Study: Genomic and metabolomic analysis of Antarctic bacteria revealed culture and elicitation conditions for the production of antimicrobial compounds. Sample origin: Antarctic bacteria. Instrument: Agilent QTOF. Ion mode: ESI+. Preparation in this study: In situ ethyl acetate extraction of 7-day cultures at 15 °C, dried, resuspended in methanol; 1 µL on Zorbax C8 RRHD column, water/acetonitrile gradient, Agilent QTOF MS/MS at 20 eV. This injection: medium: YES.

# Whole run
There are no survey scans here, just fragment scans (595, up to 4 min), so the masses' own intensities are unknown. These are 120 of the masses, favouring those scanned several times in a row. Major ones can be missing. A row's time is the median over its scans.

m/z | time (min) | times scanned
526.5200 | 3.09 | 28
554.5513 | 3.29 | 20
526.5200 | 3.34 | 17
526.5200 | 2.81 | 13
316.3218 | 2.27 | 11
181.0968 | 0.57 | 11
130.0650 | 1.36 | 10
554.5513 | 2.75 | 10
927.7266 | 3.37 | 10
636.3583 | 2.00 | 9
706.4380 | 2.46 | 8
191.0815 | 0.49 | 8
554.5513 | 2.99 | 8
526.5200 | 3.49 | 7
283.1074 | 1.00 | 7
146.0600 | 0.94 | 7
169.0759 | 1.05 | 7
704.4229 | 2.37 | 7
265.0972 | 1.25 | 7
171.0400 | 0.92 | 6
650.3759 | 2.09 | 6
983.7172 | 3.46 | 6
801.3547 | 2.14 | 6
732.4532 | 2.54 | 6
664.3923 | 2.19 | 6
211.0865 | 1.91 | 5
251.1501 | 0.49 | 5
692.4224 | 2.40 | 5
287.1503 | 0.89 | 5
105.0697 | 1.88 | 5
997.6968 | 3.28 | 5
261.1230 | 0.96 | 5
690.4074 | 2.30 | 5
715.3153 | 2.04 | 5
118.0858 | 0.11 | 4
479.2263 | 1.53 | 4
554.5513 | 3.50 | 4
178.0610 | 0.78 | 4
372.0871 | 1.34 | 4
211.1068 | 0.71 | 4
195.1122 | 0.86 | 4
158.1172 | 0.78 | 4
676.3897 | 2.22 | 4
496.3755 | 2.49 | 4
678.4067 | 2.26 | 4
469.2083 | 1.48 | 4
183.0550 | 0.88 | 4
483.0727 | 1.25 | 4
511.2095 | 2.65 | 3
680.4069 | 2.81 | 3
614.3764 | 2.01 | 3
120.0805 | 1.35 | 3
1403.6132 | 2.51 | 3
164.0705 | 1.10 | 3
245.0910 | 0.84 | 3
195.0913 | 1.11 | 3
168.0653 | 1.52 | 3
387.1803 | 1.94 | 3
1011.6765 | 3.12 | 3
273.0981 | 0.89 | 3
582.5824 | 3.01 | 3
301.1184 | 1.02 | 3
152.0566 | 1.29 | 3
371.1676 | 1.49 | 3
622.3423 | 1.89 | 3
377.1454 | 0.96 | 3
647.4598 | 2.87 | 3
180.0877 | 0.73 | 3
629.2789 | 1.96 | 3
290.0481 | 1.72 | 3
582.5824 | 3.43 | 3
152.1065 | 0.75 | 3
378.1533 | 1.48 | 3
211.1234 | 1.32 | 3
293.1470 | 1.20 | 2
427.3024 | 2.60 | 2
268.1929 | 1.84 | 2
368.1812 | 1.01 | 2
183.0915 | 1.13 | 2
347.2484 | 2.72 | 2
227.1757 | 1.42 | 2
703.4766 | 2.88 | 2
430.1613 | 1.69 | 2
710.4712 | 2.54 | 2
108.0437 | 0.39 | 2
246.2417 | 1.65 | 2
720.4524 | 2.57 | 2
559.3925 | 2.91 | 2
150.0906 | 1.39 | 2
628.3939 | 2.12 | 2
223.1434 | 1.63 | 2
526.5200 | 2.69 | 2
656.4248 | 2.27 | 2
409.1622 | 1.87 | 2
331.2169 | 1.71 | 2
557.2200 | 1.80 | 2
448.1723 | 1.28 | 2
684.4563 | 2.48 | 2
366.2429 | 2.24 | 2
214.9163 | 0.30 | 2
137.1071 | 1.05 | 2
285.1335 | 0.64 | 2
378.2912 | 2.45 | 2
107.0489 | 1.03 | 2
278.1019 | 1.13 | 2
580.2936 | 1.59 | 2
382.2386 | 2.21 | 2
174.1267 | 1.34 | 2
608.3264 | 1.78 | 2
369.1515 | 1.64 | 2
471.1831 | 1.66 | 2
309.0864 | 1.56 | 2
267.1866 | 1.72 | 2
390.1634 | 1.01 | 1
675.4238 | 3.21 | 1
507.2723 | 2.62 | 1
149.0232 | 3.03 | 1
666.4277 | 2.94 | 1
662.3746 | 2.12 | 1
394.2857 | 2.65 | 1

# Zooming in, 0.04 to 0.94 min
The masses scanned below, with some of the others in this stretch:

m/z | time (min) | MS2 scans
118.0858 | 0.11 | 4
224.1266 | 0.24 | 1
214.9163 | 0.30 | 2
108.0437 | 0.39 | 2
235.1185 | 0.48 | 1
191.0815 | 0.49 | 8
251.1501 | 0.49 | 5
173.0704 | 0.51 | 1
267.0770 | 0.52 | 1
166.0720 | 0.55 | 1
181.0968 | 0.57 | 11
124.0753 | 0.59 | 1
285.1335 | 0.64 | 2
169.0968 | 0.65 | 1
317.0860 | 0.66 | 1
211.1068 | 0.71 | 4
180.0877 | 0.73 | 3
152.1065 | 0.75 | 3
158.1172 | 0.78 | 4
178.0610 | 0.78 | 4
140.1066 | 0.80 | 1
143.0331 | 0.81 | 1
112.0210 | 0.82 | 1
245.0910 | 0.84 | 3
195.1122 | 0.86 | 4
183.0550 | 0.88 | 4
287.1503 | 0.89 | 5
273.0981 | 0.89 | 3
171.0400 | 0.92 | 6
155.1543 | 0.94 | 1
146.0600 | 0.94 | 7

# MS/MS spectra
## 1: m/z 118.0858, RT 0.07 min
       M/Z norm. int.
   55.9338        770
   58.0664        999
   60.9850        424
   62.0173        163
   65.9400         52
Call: Ion formula C5H12NO2+; adduct and structure open. Some main peaks are unassigned, so the spectrum may be mixed.

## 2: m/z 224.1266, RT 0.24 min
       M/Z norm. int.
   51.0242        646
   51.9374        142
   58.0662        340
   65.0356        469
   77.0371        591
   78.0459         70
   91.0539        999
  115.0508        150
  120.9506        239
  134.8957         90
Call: Ion formula C12H18NO3+; adduct and structure open. A better scan would help confirm this.
Peak formulas, by exact mass:
91.0539 C7H7+ (loss of C5H11NO3)
77.0371 C6H5+ (loss of C6H13NO3)
58.0662 C3H8N+ (loss of C9H10O3)
51.0242 C4H3+ (loss of C8H15NO3)

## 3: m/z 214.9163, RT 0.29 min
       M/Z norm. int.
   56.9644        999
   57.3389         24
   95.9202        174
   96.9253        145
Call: Reads as inorganic or metal-containing ion.

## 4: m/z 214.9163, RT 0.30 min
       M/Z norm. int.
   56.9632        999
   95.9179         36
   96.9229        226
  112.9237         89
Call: Reads as inorganic or metal-containing ion.

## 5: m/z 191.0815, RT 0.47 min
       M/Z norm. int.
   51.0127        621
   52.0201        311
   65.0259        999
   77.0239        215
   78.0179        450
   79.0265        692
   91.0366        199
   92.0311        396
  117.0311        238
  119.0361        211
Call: Ion formula C10H11N2O2+; adduct and structure open. A better scan would help confirm this. Some main peaks are unassigned, so the spectrum may be mixed.

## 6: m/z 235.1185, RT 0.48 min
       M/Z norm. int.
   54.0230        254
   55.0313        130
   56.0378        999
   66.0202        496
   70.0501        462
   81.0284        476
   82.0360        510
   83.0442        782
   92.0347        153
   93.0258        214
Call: Ion formula C11H15N4O2+; adduct and structure open. A better scan would help confirm this. Some main peaks are unassigned, so the spectrum may be mixed.

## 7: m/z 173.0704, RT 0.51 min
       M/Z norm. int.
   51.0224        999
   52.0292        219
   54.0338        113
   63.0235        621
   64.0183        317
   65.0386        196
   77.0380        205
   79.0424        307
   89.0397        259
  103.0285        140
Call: Best ion formula, uncertain: C10H9N2O+.
Peak formulas, by exact mass:
89.0397 C7H5+ (loss of C3H4N2O)
77.0380 C6H5+ (loss of C4H4N2O)
65.0386 C5H5+ (loss of C5H4N2O)
64.0183 C4H2N+ (loss of C6H7NO)
63.0235 C5H3+ (loss of C5H6N2O)
54.0338 C3H4N+ (loss of C7H5NO)
51.0224 C4H3+ (loss of C6H6N2O)

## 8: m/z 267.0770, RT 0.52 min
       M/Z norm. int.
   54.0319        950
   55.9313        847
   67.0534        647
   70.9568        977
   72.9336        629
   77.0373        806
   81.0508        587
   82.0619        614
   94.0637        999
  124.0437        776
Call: Best ion formula, uncertain: C15H11N2O3+. A better scan would help confirm this. Some main peaks are unassigned, so the spectrum may be mixed.

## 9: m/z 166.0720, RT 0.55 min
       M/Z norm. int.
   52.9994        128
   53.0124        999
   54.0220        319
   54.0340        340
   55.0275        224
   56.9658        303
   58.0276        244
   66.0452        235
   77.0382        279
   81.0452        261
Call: Likely formula C6H7N5O ([M+H]+, ion C6H8N5O+).
Chance of each structure:
1-Methylguanine, Cn1c(N)nc2nc[nH]c2c1=O as [M+H]+ (0.04)
9-hydroxy-8-methylpurin-6-amine, Cc1nc2c(N)ncnc2n1O as [M+H]+ (0.04)
CCN=NNc1nc[nH]c1C(=O)O as [M+H-H2O]+ (in silico) (0.04)
other (0.88)
Peak formulas, by exact mass:
81.0452 C4H5N2+ (loss of C2H3N3O)
58.0276 C2H4NO+ (loss of C4H4N4)
55.0275 C2H3N2+ (loss of C4H5N3O)
54.0340 C3H4N+ (loss of C3H4N4O)
53.0124 C2HN2+ (loss of C4H7N3O)

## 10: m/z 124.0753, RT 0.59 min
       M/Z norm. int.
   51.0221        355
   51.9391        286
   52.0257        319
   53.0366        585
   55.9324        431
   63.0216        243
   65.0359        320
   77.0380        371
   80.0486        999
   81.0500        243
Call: Likely formula C7H9NO ([M+H]+, ion C7H10NO+). Some main peaks are unassigned, so the spectrum may be mixed.

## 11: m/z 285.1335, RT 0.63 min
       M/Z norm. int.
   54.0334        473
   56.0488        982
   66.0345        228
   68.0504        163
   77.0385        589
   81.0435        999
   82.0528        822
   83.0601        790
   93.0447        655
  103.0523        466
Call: Tentative formulas, best first: C15H17N4O2+ 0.53. The first would be C15H16N4O2 as [M+H]+. Assuming C15H17N4O2+: assigned product ions: 103.0523 C8H7+, 93.0447 C5H5N2+, 83.0601 C4H7N2+, 81.0435 C4H5N2+, 77.0385 C6H5+, 68.0504 C4H6N+, 66.0345 C4H4N+, 56.0488 C3H6N+, 54.0334 C3H4N+.

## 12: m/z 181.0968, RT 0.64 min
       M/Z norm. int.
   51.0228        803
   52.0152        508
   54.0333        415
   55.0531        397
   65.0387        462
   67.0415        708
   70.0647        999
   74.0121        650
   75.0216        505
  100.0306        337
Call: Best ion formula, uncertain: C9H13N2O2+.
Peak formulas, by exact mass:
70.0647 C4H8N+ (loss of C5H5NO2)
65.0387 C5H5+ (loss of C4H8N2O2)
55.0531 C4H7+ (loss of C5H6N2O2)
54.0333 C3H4N+ (loss of C6H9NO2)
51.0228 C4H3+ (loss of C5H10N2O2)

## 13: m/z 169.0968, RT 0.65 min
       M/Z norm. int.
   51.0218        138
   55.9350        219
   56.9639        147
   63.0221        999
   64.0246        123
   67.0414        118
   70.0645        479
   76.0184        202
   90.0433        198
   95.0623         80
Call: Likely formula C8H12N2O2 ([M+H]+, ion C8H13N2O2+).
Chance of each structure for C8H14N2O3 [M+H-H2O]+:
Alanyl-proline, CC(N)C(=O)N1CCCC1C(=O)O (0.15)
other (0.85)
Peak formulas, by exact mass:
70.0645 C4H8N+ (loss of C4H5NO2)
63.0221 C5H3+ (loss of C3H10N2O2)
51.0218 C4H3+ (loss of C4H10N2O2)

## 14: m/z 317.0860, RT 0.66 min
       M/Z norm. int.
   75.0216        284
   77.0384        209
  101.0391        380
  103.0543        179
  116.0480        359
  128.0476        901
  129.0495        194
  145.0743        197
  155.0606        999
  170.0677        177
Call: By mass alone: 103.0543 C8H7+, 101.0391 C8H5+, 77.0384 C6H5+.

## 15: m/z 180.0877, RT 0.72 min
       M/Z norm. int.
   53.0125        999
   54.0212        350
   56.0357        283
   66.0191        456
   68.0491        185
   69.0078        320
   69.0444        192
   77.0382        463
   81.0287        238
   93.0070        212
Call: Likely formula C7H9N5O ([M+H]+, ion C7H10N5O+).
Peak formulas, by exact mass:
93.0070 C4HN2O+ (loss of C3H9N3)
69.0444 C3H5N2+ (loss of C4H5N3O)
69.0078 C2HN2O+ (loss of C5H9N3)
68.0491 C4H6N+ (loss of C3H4N4O)
53.0125 C2HN2+ (loss of C5H9N3O)

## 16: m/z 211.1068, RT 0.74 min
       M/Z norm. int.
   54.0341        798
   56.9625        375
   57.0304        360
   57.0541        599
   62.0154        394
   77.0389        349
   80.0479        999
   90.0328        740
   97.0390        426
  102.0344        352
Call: Best ion formula, uncertain: C10H15N2O3+.
Chance of each structure for C10H14N2O3 [M+H]+:
Aprobarbital, C=CCC1(C(C)C)C(=O)NC(=O)NC1=O (0.25)
methyl (4S)-2-(1H-pyrrol-2-yl)-1,3-oxazinane-4-carboxylate, COC(=O)C1CCOC(c2ccc[nH]2)N1 (0.05)
other (0.70)
Peak formulas, by exact mass:
102.0344 C7H4N+
97.0390 C4H5N2O+ (loss of C6H10O2)
90.0328 C6H4N+ (loss of C4H11NO3)
80.0479 C5H6N+ (loss of C5H9NO3)
77.0389 C6H5+ (loss of C4H10N2O3)
54.0341 C3H4N+ (loss of C7H11NO3)

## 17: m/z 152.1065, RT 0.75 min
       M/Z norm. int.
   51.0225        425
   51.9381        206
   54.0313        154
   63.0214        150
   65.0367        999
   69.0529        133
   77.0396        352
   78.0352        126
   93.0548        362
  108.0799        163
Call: Likely formula C9H13NO ([M+H]+, ion C9H14NO+). Some main peaks are unassigned, so the spectrum may be mixed.

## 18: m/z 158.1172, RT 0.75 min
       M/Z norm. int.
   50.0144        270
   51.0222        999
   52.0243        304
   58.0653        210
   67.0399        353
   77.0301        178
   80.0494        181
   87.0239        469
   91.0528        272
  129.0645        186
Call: Best ion formula, uncertain: C8H16NO2+.
Peak formulas, by exact mass:
91.0528 C7H7+
80.0494 C5H6N+
58.0653 C3H8N+ (loss of C5H8O2)
51.0222 C4H3+

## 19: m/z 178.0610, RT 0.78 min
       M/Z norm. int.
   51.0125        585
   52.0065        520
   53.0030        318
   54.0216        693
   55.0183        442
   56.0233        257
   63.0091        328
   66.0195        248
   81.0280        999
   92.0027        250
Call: Best ion formula, uncertain: C8H8N3O2+. A better scan would help confirm this. Some main peaks are unassigned, so the spectrum may be mixed.

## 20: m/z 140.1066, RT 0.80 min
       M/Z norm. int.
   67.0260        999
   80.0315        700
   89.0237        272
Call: Best ion formula, uncertain: C8H14NO+. Some main peaks are unassigned, so the spectrum may be mixed.

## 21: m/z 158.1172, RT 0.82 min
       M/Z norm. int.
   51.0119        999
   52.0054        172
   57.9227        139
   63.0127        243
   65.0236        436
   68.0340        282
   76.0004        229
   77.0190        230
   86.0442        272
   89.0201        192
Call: Best ion formula, uncertain: C8H16NO2+. Some main peaks are unassigned, so the spectrum may be mixed.

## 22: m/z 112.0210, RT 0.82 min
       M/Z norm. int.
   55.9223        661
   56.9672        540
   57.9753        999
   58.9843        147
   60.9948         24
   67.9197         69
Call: Reads as inorganic or metal-containing ion. A better scan would help confirm this.

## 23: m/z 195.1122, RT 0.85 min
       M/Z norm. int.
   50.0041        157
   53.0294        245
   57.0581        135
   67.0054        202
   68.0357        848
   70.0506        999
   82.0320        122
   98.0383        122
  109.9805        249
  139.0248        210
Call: Best ion formula, uncertain: C10H15N2O2+. A better scan would help confirm this. Some main peaks are unassigned, so the spectrum may be mixed.

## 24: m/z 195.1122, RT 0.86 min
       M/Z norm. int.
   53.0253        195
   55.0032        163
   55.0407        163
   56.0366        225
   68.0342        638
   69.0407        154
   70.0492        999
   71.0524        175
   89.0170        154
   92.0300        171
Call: Best ion formula, uncertain: C10H15N2O2+. A better scan would help confirm this. Some main peaks are unassigned, so the spectrum may be mixed.

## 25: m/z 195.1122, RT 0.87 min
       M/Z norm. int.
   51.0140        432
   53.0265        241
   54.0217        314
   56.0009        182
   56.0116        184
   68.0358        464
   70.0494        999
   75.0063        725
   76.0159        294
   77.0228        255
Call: Best ion formula, uncertain: C10H15N2O2+. A better scan would help confirm this. Some main peaks are unassigned, so the spectrum may be mixed.

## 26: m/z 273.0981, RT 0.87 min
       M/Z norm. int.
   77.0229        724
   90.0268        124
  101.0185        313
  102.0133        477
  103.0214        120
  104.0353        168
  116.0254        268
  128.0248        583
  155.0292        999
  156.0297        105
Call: By mass alone: 77.0229 C2H5O3+.

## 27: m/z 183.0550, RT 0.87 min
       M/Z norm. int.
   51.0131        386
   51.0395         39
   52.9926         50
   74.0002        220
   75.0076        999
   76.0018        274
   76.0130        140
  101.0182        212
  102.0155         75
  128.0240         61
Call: Precursor loses C5H8O4 to 51.0131. By mass alone: 75.0076 C2H3O3+.

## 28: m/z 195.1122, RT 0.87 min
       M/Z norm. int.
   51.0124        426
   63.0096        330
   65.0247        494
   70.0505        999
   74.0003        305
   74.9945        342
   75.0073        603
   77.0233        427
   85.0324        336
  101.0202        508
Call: Best ion formula, uncertain: C10H15N2O2+. A better scan would help confirm this. Some main peaks are unassigned, so the spectrum may be mixed.

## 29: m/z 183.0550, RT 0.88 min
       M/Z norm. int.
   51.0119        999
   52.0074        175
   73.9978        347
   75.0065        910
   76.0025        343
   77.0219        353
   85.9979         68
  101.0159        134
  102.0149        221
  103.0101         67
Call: Unassigned.

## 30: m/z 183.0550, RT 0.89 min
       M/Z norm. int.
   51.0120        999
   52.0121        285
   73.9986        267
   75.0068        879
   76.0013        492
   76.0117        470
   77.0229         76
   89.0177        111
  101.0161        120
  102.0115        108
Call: Precursor loses C5H8O4 to 51.0120.

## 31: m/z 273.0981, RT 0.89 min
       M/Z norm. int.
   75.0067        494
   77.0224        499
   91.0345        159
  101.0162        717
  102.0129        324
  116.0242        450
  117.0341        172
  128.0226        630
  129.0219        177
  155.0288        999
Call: By mass alone: 77.0224 C2H5O3+, 75.0067 C2H3O3+.

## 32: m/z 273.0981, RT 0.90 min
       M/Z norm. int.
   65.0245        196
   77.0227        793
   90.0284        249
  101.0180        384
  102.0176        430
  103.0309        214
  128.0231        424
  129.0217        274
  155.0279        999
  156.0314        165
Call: By mass alone: 102.0176 C3H4NO3+, 77.0227 C2H5O3+.

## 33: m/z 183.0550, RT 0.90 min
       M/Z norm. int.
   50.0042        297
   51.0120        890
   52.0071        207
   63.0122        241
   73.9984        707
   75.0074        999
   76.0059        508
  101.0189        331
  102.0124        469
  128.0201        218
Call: Precursor loses C5H8O4 to 51.0120.

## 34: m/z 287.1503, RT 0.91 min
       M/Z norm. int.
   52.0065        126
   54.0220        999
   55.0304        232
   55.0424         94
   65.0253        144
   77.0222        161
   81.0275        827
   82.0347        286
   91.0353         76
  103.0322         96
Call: By mass alone: 77.0222 C2H5O3+, 55.0304 C2H3N2+.

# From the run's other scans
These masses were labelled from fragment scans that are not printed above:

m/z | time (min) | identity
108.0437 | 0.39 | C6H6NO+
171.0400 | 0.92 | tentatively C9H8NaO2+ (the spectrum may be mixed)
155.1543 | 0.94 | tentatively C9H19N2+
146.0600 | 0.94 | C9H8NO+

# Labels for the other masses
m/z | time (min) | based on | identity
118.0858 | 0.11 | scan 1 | probably C5H12NO2+ (the spectrum may be mixed)
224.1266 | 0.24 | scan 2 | probably C12H18NO3+
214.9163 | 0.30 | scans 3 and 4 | probably an inorganic or metal-containing ion
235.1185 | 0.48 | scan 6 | probably C11H15N4O2+ (the spectrum may be mixed)
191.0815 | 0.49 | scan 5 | probably C10H11N2O2+ (the spectrum may be mixed)
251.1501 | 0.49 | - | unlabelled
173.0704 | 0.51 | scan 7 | tentatively C10H9N2O+
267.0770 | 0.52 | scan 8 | tentatively C15H11N2O3+ (the spectrum may be mixed)
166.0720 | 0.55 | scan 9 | probably C6H7N5O [M+H]+
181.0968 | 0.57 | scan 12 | tentatively C9H13N2O2+
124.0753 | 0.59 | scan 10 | probably C7H9NO [M+H]+ (the spectrum may be mixed)
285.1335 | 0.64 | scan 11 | unlabelled
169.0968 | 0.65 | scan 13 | probably C8H12N2O2 [M+H]+
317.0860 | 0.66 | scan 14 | unlabelled
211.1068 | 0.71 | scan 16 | tentatively C10H15N2O3+
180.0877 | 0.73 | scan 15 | probably C7H9N5O [M+H]+
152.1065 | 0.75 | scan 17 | probably C9H13NO [M+H]+ (the spectrum may be mixed)
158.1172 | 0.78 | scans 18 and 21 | tentatively C8H16NO2+
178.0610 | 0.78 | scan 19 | tentatively C8H8N3O2+ (the spectrum may be mixed)
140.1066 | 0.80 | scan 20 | tentatively C8H14NO+ (the spectrum may be mixed)
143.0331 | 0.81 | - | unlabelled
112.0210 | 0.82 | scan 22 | probably an inorganic or metal-containing ion
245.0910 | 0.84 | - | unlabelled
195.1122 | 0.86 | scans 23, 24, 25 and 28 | tentatively C10H15N2O2+ (the spectrum may be mixed)
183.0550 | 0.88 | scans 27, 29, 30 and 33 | unlabelled
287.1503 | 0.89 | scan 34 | unlabelled
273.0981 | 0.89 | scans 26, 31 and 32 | unlabelled